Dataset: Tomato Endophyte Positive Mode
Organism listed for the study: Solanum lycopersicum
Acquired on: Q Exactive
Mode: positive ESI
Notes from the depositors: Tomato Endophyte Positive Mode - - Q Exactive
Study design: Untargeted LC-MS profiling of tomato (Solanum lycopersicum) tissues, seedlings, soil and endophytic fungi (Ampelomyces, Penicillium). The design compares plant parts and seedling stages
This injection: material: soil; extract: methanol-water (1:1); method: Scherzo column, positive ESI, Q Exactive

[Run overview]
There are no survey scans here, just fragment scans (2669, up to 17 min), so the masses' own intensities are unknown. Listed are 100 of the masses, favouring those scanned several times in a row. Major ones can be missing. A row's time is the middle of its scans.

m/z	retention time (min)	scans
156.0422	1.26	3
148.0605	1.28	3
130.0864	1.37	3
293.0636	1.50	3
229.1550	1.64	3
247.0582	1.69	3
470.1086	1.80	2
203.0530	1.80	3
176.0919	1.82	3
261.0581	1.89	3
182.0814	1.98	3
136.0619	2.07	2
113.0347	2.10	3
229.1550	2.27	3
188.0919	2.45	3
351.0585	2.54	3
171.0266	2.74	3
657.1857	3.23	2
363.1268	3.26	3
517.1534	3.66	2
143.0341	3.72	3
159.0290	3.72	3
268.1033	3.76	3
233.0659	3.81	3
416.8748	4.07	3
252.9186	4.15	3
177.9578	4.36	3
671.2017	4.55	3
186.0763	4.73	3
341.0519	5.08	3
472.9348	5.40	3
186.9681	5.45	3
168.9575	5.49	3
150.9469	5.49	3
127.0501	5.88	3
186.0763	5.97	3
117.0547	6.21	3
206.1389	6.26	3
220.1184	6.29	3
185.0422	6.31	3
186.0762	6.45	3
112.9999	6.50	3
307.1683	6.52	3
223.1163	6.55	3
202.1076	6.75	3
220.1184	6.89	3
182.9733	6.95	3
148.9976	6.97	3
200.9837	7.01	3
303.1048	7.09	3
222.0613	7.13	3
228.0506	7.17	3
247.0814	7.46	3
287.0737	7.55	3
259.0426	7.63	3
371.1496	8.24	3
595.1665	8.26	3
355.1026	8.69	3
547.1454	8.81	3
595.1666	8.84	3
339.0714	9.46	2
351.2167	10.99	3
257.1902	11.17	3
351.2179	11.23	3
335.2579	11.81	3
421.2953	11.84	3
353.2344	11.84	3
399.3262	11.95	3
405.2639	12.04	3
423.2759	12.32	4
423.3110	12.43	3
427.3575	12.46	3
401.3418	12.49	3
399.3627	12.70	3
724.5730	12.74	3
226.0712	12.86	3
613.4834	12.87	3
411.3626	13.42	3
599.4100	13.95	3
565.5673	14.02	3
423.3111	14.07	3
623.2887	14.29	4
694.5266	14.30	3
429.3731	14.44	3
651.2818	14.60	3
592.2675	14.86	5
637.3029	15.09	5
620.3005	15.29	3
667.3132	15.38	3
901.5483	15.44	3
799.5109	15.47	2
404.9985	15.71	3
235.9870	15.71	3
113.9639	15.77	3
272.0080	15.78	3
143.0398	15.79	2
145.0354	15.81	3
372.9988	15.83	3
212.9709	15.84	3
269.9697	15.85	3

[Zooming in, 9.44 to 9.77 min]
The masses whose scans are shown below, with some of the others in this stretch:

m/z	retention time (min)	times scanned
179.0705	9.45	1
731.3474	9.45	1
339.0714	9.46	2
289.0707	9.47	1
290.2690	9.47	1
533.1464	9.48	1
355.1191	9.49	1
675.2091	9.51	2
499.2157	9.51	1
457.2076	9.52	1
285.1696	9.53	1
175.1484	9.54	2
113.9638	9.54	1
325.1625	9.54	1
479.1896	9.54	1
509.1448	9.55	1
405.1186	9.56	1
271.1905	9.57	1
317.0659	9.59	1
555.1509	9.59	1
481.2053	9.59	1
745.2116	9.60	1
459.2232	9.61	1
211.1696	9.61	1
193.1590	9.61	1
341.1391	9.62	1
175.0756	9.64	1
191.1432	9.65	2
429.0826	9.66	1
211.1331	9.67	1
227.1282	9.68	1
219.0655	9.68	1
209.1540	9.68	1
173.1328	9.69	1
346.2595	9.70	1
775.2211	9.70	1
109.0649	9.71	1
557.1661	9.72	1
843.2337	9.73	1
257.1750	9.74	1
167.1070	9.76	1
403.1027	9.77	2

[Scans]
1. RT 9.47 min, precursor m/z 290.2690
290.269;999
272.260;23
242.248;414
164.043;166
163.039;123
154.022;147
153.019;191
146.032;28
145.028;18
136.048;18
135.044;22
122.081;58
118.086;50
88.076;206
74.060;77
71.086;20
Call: Tentatively dodecyl-hydroxy-bis(2-hydroxyethyl)azanium, CCCCCCCCCCCC[N+](O)(CCO)CCO or a related isomer (C16H36NO3, [M]+). This scan alone may not settle the call.
Fragment ions: 71.086 C5H11+ | 74.060 C3H8NO+ | 88.076 C4H10NO+ | 118.086 C5H12NO2+ | 122.081 C4H12NO3+ | 242.248 C15H32NO+ (CH4O2 lost) | 290.269 C16H36NO3+ precursor

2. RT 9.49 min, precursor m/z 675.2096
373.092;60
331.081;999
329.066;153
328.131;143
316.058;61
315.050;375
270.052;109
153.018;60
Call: Best ion formula, uncertain: C36H35O13+.
Fragment ions: 153.018 C7H5O4+ | 270.052 C15H10O5+• | 315.050 C16H11O7+ | 328.131 C19H20O5+• | 329.066 C17H13O7+ | 331.081 C17H15O7+ | 373.092 C19H17O8+

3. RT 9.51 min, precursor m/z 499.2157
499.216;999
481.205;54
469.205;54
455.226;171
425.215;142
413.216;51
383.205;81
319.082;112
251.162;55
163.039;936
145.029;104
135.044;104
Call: Ion C22H36NaO11+, likely [M+Na]+ of C22H36O11; structure open.
Fragment ions: 135.044 C8H7O2+ | 145.029 C9H5O2+ | 163.039 C9H7O3+ | 251.162 C13H24NaO3+ | 383.205 C18H32NaO7+ | 425.215 C20H34NaO8+ (C2H2O3 lost) | 455.226 C21H36NaO9+ (CO2 lost) | 469.205 C21H34NaO10+ (CH2O lost) | 481.205 C22H34NaO10+ (H2O lost) | 499.216 C22H36NaO11+ precursor

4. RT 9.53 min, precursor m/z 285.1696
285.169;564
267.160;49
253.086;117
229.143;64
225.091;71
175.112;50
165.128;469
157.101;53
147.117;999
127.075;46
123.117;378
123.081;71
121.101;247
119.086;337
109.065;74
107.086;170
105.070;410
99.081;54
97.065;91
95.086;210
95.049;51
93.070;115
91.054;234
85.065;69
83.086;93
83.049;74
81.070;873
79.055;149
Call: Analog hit: FA 12:2;O2 | [M+H]+ | delta +56.0262 | +C3H4O. That gives C15H24O5 ([M+H]+). Treat the relationship as a lead only.
Fragment ions: 79.055 C6H7+ | 81.070 C6H9+ | 83.049 C5H7O+ | 83.086 C6H11+ | 85.065 C5H9O+ | 91.054 C7H7+ | 93.070 C7H9+ | 95.049 C6H7O+ | 95.086 C7H11+ | 97.065 C6H9O+ | 99.081 C6H11O+ | 105.070 C8H9+ | 107.086 C8H11+ | 109.065 C7H9O+ | 119.086 C9H11+ | 121.101 C9H13+ | 123.081 C8H11O+ | 123.117 C9H15+ | 127.075 C7H11O2+ | 147.117 C11H15+ | 157.101 C12H13+ | 165.128 C11H17O+ | 175.112 C12H15O+ | 229.143 C12H21O4+ (C3H4O lost) | 285.169 C15H25O5+ precursor

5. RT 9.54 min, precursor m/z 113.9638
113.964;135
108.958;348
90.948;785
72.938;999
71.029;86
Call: Reads as iron adduct ion (FeC2H4NO+).

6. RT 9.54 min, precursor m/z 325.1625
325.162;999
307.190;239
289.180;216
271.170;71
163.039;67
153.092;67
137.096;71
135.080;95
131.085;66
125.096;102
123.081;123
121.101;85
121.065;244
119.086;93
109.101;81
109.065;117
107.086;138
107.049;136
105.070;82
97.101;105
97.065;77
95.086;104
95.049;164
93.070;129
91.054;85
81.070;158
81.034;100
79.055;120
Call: Best ion formula, uncertain: C15H26NaO6+. Another ion of the same compound would help confirm this.
Fragment ions: 79.055 C6H7+ | 81.034 C5H5O+ | 81.070 C6H9+ | 91.054 C7H7+ | 93.070 C7H9+ | 95.049 C6H7O+ | 95.086 C7H11+ | 97.065 C6H9O+ | 97.101 C7H13+ | 105.070 C8H9+ | 107.049 C7H7O+ | 107.086 C8H11+ | 109.065 C7H9O+ | 109.101 C8H13+ | 119.086 C9H11+ | 121.065 C8H9O+ | 121.101 C9H13+ | 123.081 C8H11O+ | 125.096 C8H13O+ | 131.085 C10H11+ | 135.080 C9H11O+ | 137.096 C9H13O+ | 153.092 C9H13O2+ | 163.039 C9H7O3+ | 325.162 C15H26NaO6+ precursor

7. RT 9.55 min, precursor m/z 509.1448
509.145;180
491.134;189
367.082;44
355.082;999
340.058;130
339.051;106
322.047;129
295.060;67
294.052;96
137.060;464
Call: Ion formula C27H25O10+; adduct and structure open.
Fragment ions: 137.060 C8H9O2+ | 295.060 C17H11O5+ | 322.047 C18H10O6+• | 339.051 C18H11O7+ | 340.058 C18H12O7+• | 355.082 C19H15O7+ | 367.082 C20H15O7+ | 491.134 C27H23O9+ (H2O lost) | 509.145 C27H25O10+ precursor

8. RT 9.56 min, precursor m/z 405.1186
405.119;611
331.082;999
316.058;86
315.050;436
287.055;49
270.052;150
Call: Ion C20H21O9+, likely [M+H]+ of C20H20O9; structure open. Likely class: Flavonoids.
Fragment ions: 270.052 C15H10O5+• | 287.055 C15H11O6+ | 315.050 C16H11O7+ (C4H10O2 lost) | 331.082 C17H15O7+ (C3H6O2 lost) | 405.119 C20H21O9+ precursor

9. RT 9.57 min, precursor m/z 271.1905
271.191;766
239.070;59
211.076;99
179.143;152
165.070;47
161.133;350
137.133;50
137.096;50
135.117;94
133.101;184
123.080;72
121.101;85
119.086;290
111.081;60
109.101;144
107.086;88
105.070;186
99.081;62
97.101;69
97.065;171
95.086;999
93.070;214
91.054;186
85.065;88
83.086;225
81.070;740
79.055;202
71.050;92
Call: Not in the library, but it fragments like MG 18:2 offset by -84.0939 = -C6H12. Likely C15H26O4, observed as [M+H]+. Treat the relationship as a lead only.
Fragment ions: 79.055 C6H7+ | 81.070 C6H9+ | 83.086 C6H11+ | 91.054 C7H7+ | 93.070 C7H9+ | 95.086 C7H11+ | 97.065 C6H9O+ | 97.101 C7H13+ | 99.081 C6H11O+ | 105.070 C8H9+ | 107.086 C8H11+ | 109.101 C8H13+ | 111.081 C7H11O+ | 119.086 C9H11+ | 121.101 C9H13+ | 133.101 C10H13+ | 135.117 C10H15+ | 137.133 C10H17+ | 161.133 C12H17+ | 179.143 C12H19O+ (C3H8O3 lost) | 271.191 C15H27O4+ precursor

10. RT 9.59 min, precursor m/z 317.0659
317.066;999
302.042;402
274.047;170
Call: Ion formula C16H13O7+; adduct and structure open. Likely class: Flavonoids.
Fragment ions: 274.047 C14H10O6+• | 302.042 C15H10O7+• | 317.066 C16H13O7+ precursor

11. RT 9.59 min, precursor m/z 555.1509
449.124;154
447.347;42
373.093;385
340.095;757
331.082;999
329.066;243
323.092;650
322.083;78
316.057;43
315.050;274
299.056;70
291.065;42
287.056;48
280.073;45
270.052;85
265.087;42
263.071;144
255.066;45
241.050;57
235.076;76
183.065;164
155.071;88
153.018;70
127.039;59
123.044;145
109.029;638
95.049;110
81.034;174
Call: Candidate ion formulas, none certain: C28H27O12+, score 0.74. If C28H27O12+: fragments: 449.124 C25H21O8+, 373.093 C19H17O8+, 331.082 C17H15O7+, 329.066 C17H13O7+, 323.092 C19H15O5+, 315.050 C16H11O7+, 299.056 C16H11O6+, 291.065 C18H11O4+, 287.056 C15H11O6+, 265.087 C17H13O3+, 263.071 C17H11O3+, 255.066 C15H11O4+, 241.050 C14H9O4+, 235.076 C16H11O2+, 183.065 C9H11O4+, 155.071 C8H11O3+, 153.018 C7H5O4+, 127.039 C6H7O3+, 123.044 C7H7O2+, 109.029 C6H5O2+, 95.049 C6H7O+, 81.034 C5H5O+. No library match.

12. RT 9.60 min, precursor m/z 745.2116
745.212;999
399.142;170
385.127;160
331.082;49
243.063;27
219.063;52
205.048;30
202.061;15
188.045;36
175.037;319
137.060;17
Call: Low-mass fragments fit 137.060 C8H9O2+. Candidate ion formulas, none certain: C37H38NaO15+, score 0.23. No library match.

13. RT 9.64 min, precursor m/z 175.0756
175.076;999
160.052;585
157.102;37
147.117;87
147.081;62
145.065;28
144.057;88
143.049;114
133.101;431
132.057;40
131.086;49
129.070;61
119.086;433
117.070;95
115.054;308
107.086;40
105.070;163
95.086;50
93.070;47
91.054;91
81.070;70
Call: Ion formula C11H11O2+; adduct and structure open.
Fragment ions: 91.054 C7H7+ (C4H4O2 lost) | 93.070 C7H9+ (C4H2O2 lost) | 105.070 C8H9+ (C3H2O2 lost) | 115.054 C9H7+ (C2H4O2 lost) | 117.070 C9H9+ (C2H2O2 lost) | 119.086 C9H11+ (C2O2 lost) | 129.070 C10H9+ (CH2O2 lost) | 131.086 C10H11+ (CO2 lost) | 143.049 C10H7O+ (CH4O lost) | 144.057 C10H8O+• | 145.065 C10H9O+ (CH2O lost) | 147.081 C10H11O+ (CO lost) | 160.052 C10H8O2+• | 175.076 C11H11O2+ precursor

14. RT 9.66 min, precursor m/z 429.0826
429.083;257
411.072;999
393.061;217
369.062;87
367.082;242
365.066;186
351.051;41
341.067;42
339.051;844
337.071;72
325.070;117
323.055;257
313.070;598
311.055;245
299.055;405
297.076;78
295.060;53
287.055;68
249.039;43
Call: Ion C21H17O10+, likely [M+H]+ of C21H16O10; structure open.
Fragment ions: 249.039 C12H9O6+ | 287.055 C15H11O6+ | 295.060 C17H11O5+ | 297.076 C17H13O5+ | 299.055 C16H11O6+ | 311.055 C17H11O6+ | 313.070 C17H13O6+ | 323.055 C18H11O6+ | 325.070 C18H13O6+ | 337.071 C19H13O6+ (C2H4O4 lost) | 339.051 C18H11O7+ (C3H6O3 lost) | 341.067 C18H13O7+ (C3H4O3 lost) | 351.051 C19H11O7+ (C2H6O3 lost) | 365.066 C20H13O7+ (CH2O2 + H2O lost) | 367.082 C20H15O7+ (CH2O3 lost) | 369.062 C19H13O8+ (C2H4O2 lost) | 393.061 C21H13O8+ (2 H2O lost) | 411.072 C21H15O9+ (H2O lost) | 429.083 C21H17O10+ precursor

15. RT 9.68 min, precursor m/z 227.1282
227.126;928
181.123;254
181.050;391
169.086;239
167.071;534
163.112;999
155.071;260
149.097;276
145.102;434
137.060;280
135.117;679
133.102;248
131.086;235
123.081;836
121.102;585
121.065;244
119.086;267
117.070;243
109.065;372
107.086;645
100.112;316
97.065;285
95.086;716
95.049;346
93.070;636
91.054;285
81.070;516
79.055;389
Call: Neutral losses: CH2O2 to 181.123, CH2O2 + H2O to 163.112, C5H8O4 to 95.086, C6H10O4 to 81.070. Low-mass fragments fit 167.071 C9H11O3+, 163.112 C11H15O+, 155.071 C8H11O3+, 149.097 C10H13O+, 137.060 C8H9O2+, 135.117 C10H15+, 133.102 C10H13+, 123.081 C8H11O+, 121.102 C9H13+, 121.065 C8H9O+, 119.086 C9H11+, 109.065 C7H9O+, 107.086 C8H11+, 97.065 C6H9O+, 95.086 C7H11+, 95.049 C6H7O+, 93.070 C7H9+, 91.054 C7H7+, 81.070 C6H9+, 79.055 C6H7+. Possible markers: 91.054 (benzyl or tropylium). No confident formula. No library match.

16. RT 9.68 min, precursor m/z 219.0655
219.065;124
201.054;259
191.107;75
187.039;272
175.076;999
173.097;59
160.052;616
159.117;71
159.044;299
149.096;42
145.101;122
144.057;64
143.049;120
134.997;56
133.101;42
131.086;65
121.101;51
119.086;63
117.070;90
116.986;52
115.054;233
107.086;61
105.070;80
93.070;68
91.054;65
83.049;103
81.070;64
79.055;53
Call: Ion formula C12H11O4+; adduct and structure open.
Fragment ions: 79.055 C6H7+ | 83.049 C5H7O+ | 91.054 C7H7+ | 105.070 C8H9+ | 115.054 C9H7+ | 117.070 C9H9+ | 119.086 C9H11+ (C3O4 lost) | 131.086 C10H11+ (C2O4 lost) | 143.049 C10H7O+ (C2H4O3 lost) | 159.044 C10H7O2+ (C2H4O2 lost) | 160.052 C10H8O2+• | 175.076 C11H11O2+ (CO2 lost) | 187.039 C11H7O3+ (CH4O lost) | 201.054 C12H9O3+ (H2O lost) | 219.065 C12H11O4+ precursor

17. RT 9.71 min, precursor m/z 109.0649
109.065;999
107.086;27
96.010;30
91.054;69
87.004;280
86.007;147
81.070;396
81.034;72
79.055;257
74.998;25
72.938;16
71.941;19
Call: Ion formula C7H9O+; adduct and structure open.
Fragment ions: 79.055 C6H7+ (CH2O lost) | 81.034 C5H5O+ (C2H4 lost) | 81.070 C6H9+ (CO lost) | 91.054 C7H7+ (H2O lost) | 109.065 C7H9O+ precursor

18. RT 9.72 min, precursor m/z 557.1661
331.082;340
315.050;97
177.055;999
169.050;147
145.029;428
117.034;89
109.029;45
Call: Formula only (level 4): C28H28O12, [M+H]+.
Fragment ions: 109.029 C6H5O2+ | 117.034 C8H5O+ | 145.029 C9H5O2+ | 169.050 C8H9O4+ | 177.055 C10H9O3+ | 315.050 C16H11O7+ | 331.082 C17H15O7+

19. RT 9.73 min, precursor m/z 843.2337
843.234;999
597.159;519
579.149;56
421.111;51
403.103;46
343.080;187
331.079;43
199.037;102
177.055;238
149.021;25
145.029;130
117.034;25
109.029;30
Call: Ion C38H44NaO20+, likely [M+Na]+ of C38H44O20; structure open. Likely class: Carboxylic acids and derivatives.
Fragment ions: 109.029 C6H5O2+ | 117.034 C8H5O+ | 145.029 C9H5O2+ | 149.021 C6H6NaO3+ | 177.055 C10H9O3+ | 199.037 C10H8NaO3+ | 331.079 C15H16NaO7+ | 343.080 C16H16NaO7+ | 403.103 C20H19O9+ | 421.111 C18H22NaO10+ | 843.234 C38H44NaO20+ precursor

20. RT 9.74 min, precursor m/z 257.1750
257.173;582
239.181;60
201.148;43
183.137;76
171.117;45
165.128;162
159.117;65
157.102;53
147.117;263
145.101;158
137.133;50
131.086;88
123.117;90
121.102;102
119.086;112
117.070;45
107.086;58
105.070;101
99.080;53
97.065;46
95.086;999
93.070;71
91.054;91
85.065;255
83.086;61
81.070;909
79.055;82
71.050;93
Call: Level 3: related to FA 12:2;O2, with +C2H4 (+28.0313 Da). Formula C14H24O4, [M+H]+. The link is tentative.
Fragment ions: 71.050 C4H7O+ | 79.055 C6H7+ | 81.070 C6H9+ | 83.086 C6H11+ | 85.065 C5H9O+ | 91.054 C7H7+ | 93.070 C7H9+ | 95.086 C7H11+ | 97.065 C6H9O+ | 99.080 C6H11O+ | 105.070 C8H9+ | 107.086 C8H11+ | 117.070 C9H9+ | 119.086 C9H11+ | 121.102 C9H13+ | 123.117 C9H15+ | 137.133 C10H17+ | 145.101 C11H13+ | 147.117 C11H15+ | 157.102 C12H13+ | 165.128 C11H17O+ (C3H8O3 lost) | 257.173 C14H25O4+ precursor

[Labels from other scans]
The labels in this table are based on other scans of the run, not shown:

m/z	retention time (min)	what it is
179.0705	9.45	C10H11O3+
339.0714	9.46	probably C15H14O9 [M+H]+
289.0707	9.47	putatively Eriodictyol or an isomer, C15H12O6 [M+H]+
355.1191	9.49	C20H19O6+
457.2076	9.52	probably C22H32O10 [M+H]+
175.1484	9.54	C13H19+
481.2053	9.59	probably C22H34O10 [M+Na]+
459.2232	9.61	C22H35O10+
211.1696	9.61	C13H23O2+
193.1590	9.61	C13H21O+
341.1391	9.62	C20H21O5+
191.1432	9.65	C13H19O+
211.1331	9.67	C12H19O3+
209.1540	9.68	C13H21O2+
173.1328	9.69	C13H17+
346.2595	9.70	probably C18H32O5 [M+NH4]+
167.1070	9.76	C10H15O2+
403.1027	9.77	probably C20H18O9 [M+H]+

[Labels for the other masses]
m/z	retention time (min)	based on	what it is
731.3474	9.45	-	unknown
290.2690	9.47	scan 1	tentatively dodecyl-hydroxy-bis(2-hydroxyethyl)azanium or an isomer, C16H36NO3 [M]+, usually a lab contaminant
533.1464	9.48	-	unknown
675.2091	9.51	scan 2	tentatively C36H35O13+
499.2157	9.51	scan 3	probably C22H36O11 [M+Na]+
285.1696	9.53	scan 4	probably C15H24O5 [M+H]+
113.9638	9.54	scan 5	probably an iron adduct ion
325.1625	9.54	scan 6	tentatively C15H26NaO6+
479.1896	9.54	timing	probably [M+Na]+ of the molecule that gives 457.2076 (C22H32O10)
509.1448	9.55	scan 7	C27H25O10+
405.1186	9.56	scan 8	probably C20H20O9 [M+H]+
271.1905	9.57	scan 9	probably C15H26O4 [M+H]+
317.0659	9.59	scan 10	C16H13O7+
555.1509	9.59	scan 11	unknown
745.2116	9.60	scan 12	unknown
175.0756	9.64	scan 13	C11H11O2+
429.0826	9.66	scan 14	probably C21H16O10 [M+H]+
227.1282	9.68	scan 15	unknown
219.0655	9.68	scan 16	C12H11O4+
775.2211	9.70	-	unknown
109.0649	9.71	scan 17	C7H9O+
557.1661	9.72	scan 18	probably C28H28O12 [M+H]+
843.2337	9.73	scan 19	probably C38H44O20 [M+Na]+
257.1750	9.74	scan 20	probably C14H24O4 [M+H]+

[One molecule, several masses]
- At 9.52 min, 2 masses probably come from one molecule, C22H32O10: 457.2076 [M+H]+ and 479.1896 [M+Na]+.